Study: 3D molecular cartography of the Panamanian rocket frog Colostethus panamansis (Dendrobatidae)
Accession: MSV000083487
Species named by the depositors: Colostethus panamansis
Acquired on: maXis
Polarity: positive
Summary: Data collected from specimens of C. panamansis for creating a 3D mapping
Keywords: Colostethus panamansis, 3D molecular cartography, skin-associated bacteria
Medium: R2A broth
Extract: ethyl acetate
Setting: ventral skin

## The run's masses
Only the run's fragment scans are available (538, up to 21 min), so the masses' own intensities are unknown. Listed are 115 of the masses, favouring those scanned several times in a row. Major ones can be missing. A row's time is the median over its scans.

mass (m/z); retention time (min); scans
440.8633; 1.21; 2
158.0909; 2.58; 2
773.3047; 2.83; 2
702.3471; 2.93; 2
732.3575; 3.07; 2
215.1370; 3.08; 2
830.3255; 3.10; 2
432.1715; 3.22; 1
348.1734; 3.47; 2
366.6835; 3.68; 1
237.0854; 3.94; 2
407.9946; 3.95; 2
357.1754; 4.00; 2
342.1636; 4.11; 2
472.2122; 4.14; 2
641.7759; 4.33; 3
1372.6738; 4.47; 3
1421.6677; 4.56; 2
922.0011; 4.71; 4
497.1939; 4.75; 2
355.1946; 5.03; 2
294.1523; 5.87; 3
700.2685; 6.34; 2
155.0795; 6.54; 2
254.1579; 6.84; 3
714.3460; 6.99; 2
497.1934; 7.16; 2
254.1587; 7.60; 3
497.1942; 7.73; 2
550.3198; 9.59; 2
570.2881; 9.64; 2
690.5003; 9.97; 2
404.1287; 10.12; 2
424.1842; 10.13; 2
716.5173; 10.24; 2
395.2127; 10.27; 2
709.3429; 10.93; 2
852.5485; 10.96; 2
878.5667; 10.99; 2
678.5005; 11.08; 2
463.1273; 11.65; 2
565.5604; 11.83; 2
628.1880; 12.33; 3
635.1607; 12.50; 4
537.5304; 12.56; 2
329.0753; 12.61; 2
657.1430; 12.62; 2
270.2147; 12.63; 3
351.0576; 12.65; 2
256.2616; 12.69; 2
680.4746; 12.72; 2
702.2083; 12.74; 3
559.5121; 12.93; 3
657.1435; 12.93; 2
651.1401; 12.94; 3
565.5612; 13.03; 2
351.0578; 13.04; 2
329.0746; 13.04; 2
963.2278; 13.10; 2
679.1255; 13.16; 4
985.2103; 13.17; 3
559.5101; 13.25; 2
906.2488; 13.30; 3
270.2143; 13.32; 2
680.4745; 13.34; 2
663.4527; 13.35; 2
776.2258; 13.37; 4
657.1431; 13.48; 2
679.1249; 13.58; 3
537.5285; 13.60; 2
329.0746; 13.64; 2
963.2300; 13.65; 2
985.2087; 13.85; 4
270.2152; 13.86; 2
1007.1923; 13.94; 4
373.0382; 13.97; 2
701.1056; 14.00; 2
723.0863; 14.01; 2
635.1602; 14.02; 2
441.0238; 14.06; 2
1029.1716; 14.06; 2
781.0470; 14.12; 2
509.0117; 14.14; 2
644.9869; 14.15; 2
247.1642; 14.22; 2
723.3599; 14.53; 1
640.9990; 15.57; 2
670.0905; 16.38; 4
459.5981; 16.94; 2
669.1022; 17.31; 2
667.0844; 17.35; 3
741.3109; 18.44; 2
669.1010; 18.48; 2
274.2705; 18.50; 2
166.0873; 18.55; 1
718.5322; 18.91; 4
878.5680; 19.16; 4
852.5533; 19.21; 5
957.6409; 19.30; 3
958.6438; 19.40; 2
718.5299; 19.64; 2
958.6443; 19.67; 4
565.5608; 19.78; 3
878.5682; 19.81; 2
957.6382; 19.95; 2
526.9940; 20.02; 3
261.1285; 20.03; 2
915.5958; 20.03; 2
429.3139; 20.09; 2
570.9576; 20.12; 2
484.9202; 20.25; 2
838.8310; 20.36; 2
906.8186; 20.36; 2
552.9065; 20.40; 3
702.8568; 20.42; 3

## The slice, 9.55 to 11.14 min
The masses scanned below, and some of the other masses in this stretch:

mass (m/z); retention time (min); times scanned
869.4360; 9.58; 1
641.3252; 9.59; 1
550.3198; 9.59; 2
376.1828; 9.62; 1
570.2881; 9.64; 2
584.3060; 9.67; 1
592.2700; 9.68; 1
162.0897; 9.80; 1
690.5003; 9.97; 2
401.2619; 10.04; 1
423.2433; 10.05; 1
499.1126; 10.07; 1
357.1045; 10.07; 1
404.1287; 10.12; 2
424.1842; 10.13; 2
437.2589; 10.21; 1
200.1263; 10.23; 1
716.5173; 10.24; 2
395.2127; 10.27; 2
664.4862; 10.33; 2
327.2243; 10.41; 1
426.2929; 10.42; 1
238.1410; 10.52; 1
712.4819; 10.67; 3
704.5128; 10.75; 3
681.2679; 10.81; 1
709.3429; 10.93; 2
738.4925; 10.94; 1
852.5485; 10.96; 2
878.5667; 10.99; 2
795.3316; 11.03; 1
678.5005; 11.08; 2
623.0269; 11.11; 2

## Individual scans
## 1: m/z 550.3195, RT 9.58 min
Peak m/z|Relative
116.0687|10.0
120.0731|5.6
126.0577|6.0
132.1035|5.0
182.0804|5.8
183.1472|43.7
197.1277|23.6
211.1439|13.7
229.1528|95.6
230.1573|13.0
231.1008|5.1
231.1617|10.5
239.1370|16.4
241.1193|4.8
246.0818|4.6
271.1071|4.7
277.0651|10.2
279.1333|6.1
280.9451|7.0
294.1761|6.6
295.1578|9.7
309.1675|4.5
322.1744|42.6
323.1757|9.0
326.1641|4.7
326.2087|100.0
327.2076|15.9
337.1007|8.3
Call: Ion formula probably C27H44N5O7+. This scan alone may not settle the call. (p = 0.72)

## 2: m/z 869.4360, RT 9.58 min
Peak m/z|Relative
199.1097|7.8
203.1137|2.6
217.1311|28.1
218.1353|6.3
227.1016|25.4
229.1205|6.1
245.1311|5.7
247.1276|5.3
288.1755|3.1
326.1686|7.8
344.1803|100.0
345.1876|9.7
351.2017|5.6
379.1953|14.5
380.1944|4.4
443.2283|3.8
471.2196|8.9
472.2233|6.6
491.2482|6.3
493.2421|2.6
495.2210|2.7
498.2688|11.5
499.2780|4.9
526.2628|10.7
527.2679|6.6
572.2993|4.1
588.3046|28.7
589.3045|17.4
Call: Ion formula probably C42H61N8O12+. (p = 0.69)

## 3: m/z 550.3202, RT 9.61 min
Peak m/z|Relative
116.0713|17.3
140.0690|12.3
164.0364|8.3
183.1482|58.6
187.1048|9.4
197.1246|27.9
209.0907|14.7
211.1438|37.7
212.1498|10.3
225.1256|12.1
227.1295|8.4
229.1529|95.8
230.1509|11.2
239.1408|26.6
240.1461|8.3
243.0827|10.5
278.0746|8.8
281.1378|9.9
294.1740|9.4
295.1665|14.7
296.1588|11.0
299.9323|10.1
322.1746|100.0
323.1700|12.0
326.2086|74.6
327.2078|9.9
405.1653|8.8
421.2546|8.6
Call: Likely formula C27H43N5O7 ([M+H]+, ion C27H44N5O7+). This scan alone may not settle the call. (p = 0.79)

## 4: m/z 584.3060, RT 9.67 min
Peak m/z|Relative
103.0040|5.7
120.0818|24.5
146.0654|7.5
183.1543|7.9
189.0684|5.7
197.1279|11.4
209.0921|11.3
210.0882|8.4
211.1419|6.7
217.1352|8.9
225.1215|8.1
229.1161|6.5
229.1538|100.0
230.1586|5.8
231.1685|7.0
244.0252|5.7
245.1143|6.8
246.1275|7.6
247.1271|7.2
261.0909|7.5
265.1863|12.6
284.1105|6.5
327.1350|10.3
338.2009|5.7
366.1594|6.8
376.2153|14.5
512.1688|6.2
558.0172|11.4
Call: Likely formula C30H41N5O7 ([M+H]+, ion C30H42N5O7+). This scan alone may not settle the call. (p = 0.82)

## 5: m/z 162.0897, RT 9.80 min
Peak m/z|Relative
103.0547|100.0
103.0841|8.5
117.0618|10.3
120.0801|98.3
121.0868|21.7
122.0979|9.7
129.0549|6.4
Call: Mass differences fit C2H2O to 120.0801. Fragments with one fitting formula: 122.0979 C8H12N+. Ranked ion formulas (unconfirmed): C10H12NO+ 0.54. Top candidate: [M+H]+ of C10H11NO.

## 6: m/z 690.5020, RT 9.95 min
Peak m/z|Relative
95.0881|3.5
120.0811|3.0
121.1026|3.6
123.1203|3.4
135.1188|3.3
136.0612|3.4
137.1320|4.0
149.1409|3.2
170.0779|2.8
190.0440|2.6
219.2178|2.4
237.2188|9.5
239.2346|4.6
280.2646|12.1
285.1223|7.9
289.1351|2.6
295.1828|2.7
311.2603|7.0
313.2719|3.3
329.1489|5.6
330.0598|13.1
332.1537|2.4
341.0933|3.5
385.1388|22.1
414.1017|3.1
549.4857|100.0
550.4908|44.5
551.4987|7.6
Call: Mass differences fit C2H8NO4P to 549.4857. Likely formula C37H72NO8P ([M+H]+, ion C37H73NO8P+). (p = 0.92) Class: Glycerophospholipids.

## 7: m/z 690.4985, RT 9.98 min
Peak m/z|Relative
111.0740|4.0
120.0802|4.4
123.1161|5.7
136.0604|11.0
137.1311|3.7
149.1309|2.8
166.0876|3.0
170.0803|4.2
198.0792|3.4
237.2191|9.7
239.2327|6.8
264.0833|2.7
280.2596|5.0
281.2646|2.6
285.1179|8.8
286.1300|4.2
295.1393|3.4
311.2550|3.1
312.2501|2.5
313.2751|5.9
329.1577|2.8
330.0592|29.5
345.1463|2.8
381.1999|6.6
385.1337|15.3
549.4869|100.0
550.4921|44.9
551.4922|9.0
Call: Likely formula C37H72NO8P ([M+H]+, ion C37H73NO8P+). (p = 0.89) Class: Glycerophospholipids.

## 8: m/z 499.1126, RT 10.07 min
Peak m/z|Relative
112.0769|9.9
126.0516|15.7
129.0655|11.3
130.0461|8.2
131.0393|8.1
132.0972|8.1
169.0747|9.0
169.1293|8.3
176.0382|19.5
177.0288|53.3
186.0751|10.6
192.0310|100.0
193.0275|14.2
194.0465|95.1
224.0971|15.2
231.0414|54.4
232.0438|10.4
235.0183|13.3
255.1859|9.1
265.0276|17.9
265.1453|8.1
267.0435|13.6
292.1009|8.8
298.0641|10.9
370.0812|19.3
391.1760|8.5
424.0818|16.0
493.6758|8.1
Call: Mass differences fit C2H5NO2 to 424.0818. Ranked ion formulas (unconfirmed): C19H23N4O10S+ 0.08.

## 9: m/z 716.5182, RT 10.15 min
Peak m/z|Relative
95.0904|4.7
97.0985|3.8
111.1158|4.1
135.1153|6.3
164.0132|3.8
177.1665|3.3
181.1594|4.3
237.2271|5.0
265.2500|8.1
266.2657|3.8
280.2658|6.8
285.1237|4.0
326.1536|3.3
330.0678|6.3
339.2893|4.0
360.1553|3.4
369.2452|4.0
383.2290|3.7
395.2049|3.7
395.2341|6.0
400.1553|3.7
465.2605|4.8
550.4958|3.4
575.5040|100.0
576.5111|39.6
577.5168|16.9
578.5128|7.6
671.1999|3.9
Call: Mass differences fit C2H8NO4P to 575.5040. Likely formula C39H74NO8P ([M+H]+, ion C39H75NO8P+). (p = 0.89) Class: Glycerophospholipids.

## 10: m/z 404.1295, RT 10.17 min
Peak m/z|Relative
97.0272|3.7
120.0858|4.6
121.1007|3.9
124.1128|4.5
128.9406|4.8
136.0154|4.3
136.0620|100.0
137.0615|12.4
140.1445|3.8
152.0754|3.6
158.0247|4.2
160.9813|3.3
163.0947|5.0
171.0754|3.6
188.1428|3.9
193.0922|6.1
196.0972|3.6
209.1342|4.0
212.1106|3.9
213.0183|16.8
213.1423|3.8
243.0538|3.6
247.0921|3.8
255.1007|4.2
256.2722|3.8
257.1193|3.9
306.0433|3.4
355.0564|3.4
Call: Ranked ion formulas (unconfirmed): C19H22N3O5S+ 0.23.

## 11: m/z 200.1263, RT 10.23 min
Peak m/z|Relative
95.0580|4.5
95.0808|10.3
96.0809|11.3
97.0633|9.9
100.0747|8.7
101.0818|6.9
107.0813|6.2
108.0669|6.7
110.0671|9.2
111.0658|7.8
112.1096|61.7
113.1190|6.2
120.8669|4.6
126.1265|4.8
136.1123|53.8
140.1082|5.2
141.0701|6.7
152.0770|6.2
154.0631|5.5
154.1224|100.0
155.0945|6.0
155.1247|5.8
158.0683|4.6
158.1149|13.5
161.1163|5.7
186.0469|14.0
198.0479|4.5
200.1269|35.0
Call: Mass differences fit C2H2O to 158.1149. Assigned ions: 154.1224 C9H16NO+, 136.1123 C9H14N+, 108.0669 C3H10NO3+, 100.0747 C5H10NO+, 97.0633 C6H9O+, 96.0809 C6H10N+. Ion formula probably C10H18NO3+. (p = 0.61) Class: Carboxylic acids and derivatives.

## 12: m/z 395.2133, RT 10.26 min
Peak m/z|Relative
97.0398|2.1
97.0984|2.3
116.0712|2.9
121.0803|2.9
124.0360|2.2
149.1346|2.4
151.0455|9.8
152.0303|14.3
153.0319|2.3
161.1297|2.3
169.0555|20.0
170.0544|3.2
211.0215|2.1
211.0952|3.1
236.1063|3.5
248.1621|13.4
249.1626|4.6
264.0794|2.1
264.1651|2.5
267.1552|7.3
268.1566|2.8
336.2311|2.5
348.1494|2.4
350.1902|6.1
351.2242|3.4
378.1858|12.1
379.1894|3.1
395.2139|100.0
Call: Mass differences fit NH3 to 378.1858, CO2 to 351.2242, CH3NO to 350.1902. Fragments with one fitting formula: 116.0712 C5H10NO2+. Ranked ion formulas (unconfirmed): C19H31N4O3S+ 0.18.

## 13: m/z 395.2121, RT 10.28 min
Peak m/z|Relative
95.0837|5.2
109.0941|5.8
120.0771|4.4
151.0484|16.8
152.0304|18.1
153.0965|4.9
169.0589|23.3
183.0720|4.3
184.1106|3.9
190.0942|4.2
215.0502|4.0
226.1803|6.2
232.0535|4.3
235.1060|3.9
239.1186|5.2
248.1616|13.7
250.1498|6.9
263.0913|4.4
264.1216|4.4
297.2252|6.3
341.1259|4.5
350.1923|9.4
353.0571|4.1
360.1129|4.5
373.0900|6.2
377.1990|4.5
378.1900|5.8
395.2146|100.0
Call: Mass differences fit H2O to 377.1990, CH3NO to 350.1923.

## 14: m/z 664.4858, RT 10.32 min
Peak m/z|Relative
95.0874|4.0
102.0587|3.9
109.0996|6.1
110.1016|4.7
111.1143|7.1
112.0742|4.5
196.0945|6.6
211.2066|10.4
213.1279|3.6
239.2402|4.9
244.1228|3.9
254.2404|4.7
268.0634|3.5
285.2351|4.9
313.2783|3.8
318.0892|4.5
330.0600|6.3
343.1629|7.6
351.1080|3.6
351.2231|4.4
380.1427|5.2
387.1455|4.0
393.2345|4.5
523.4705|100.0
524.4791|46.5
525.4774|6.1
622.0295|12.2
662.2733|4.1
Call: Mass differences fit C2H8NO4P to 523.4705. Peaks explained: 523.4705 C33H63O4+, 211.2066 C14H27O+. Ion formula probably C35H71NO8P+. (p = 0.75) Class: Glycerophospholipids.

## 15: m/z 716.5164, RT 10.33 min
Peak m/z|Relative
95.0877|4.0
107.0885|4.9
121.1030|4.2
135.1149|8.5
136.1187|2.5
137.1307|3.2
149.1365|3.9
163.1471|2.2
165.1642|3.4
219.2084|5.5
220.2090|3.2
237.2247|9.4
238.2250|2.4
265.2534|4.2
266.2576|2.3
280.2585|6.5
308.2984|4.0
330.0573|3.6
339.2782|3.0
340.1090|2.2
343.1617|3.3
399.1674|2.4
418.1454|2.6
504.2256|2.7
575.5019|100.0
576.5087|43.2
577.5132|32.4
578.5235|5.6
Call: Mass differences fit C2H8NO4P to 575.5019. Likely formula C39H74NO8P ([M+H]+, ion C39H75NO8P+). (p = 0.93)

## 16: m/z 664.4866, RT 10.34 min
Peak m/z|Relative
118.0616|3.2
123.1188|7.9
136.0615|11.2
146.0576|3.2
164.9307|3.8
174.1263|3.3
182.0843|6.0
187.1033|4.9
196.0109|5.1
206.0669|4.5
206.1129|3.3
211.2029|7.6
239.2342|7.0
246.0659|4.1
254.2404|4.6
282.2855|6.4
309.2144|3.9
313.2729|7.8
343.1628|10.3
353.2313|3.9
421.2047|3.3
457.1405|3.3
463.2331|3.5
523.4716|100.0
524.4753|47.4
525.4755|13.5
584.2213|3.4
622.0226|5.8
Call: Mass differences fit C2H8NO4P to 523.4716. Likely formula C35H70NO8P ([M+H]+, ion C35H71NO8P+). (p = 0.81)

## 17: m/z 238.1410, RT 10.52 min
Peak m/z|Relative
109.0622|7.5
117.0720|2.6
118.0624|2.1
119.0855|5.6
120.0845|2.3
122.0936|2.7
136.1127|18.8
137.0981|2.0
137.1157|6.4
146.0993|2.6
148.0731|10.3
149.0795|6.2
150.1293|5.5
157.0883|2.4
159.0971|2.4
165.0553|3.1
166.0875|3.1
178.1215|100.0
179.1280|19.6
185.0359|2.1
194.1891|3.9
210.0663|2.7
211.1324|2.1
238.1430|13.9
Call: Mass differences fit C2H4O2 to 178.1215. Likely formula C13H19NO3 ([M+H]+, ion C13H20NO3+). This scan alone may not settle the call. (p = 0.81)

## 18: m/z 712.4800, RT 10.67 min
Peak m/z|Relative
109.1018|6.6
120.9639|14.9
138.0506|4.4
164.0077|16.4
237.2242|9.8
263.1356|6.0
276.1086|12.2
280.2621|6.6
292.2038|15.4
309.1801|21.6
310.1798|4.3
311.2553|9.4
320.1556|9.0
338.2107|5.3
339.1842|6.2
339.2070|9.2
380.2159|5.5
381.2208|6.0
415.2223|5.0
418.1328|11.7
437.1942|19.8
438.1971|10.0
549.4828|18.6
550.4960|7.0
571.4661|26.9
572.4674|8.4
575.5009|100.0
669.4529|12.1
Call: Mass differences fit C2H8NO4P to 571.4661. Fragments with one fitting formula: 109.1018 C8H13+.

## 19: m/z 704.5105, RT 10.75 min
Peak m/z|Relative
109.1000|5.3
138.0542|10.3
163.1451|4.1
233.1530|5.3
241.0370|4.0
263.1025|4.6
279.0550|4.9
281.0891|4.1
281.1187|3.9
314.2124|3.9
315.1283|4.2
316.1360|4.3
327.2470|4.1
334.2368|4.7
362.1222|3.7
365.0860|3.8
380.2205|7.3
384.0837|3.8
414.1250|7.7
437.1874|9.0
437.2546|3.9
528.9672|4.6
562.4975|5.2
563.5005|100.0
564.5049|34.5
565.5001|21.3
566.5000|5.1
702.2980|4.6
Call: Ranked ion formulas (unconfirmed): C41H70NO8+ 0.18.

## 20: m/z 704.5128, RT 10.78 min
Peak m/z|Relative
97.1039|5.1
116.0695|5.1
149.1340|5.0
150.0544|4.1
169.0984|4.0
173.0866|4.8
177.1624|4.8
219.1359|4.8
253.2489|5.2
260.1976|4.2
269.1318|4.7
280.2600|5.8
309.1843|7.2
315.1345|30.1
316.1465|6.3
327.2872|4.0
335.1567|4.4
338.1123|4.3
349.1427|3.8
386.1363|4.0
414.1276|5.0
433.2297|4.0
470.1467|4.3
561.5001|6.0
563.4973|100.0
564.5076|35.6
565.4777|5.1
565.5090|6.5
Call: Mass differences fit C2H8NO4P to 563.4973. Fragments with one fitting formula: 116.0695 C5H10NO2+.

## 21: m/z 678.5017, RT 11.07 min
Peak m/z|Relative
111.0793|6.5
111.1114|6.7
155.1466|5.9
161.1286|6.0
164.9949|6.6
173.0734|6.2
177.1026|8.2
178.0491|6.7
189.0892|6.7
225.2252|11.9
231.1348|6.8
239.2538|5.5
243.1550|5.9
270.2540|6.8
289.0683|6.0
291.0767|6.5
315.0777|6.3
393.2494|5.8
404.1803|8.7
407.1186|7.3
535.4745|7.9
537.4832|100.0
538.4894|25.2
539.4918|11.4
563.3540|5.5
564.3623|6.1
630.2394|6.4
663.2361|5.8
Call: Mass differences fit C2H8NO4P to 537.4832. Peaks explained: 535.4745 C34H63O4+, 189.0892 C12H13O2+, 178.0491 C9H8NO3+. Ion formula probably C36H73NO8P+. (p = 0.58)

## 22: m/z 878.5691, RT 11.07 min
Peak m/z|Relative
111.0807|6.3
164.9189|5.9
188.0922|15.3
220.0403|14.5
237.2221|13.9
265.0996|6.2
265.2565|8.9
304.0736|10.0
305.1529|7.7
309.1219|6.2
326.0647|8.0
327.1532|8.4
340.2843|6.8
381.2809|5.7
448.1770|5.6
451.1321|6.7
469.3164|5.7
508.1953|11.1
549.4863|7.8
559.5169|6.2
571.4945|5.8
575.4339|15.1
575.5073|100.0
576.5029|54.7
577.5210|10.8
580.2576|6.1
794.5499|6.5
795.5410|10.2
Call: Ion formula probably C45H85NO13P+. This scan alone may not settle the call. (p = 0.66)

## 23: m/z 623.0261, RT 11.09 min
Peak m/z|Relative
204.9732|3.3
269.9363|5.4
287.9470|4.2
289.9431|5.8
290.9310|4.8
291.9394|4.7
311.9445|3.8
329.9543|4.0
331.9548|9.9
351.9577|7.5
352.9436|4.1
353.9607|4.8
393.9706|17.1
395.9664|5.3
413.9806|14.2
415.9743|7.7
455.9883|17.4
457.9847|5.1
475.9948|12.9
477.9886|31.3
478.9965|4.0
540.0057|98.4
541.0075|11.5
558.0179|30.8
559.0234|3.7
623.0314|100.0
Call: Reads as inorganic or metal-containing ion. (p = 0.80)

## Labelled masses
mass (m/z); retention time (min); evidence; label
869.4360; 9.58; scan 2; tentatively C42H61N8O12+
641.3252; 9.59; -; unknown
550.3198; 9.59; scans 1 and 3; probably C27H43N5O7 [M+H]+
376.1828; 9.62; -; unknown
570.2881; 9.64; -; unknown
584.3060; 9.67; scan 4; probably C30H41N5O7 [M+H]+
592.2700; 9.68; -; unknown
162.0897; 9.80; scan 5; unknown
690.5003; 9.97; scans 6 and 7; probably C37H72NO8P [M+H]+
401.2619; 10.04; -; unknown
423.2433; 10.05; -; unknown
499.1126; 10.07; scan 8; unknown
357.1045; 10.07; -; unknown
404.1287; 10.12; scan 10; unknown
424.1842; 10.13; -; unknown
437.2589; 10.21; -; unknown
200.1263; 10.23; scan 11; tentatively C10H18NO3+
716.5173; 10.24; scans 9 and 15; probably C39H74NO8P [M+H]+
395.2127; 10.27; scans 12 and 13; unknown
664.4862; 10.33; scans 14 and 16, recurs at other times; probably C35H70NO8P [M+H]+ (perhaps background, or a peak's tail)
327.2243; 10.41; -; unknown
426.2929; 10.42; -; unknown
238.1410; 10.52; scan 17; probably C13H19NO3 [M+H]+
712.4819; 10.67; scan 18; unknown
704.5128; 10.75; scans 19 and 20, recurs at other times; unknown (perhaps background, or a peak's tail)
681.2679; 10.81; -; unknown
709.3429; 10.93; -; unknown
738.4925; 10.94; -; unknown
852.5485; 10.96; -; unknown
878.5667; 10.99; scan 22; tentatively C45H85NO13P+
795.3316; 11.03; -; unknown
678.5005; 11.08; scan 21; tentatively C36H73NO8P+
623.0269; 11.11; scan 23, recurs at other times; probably an inorganic or metal-containing ion (perhaps background, or a peak's tail)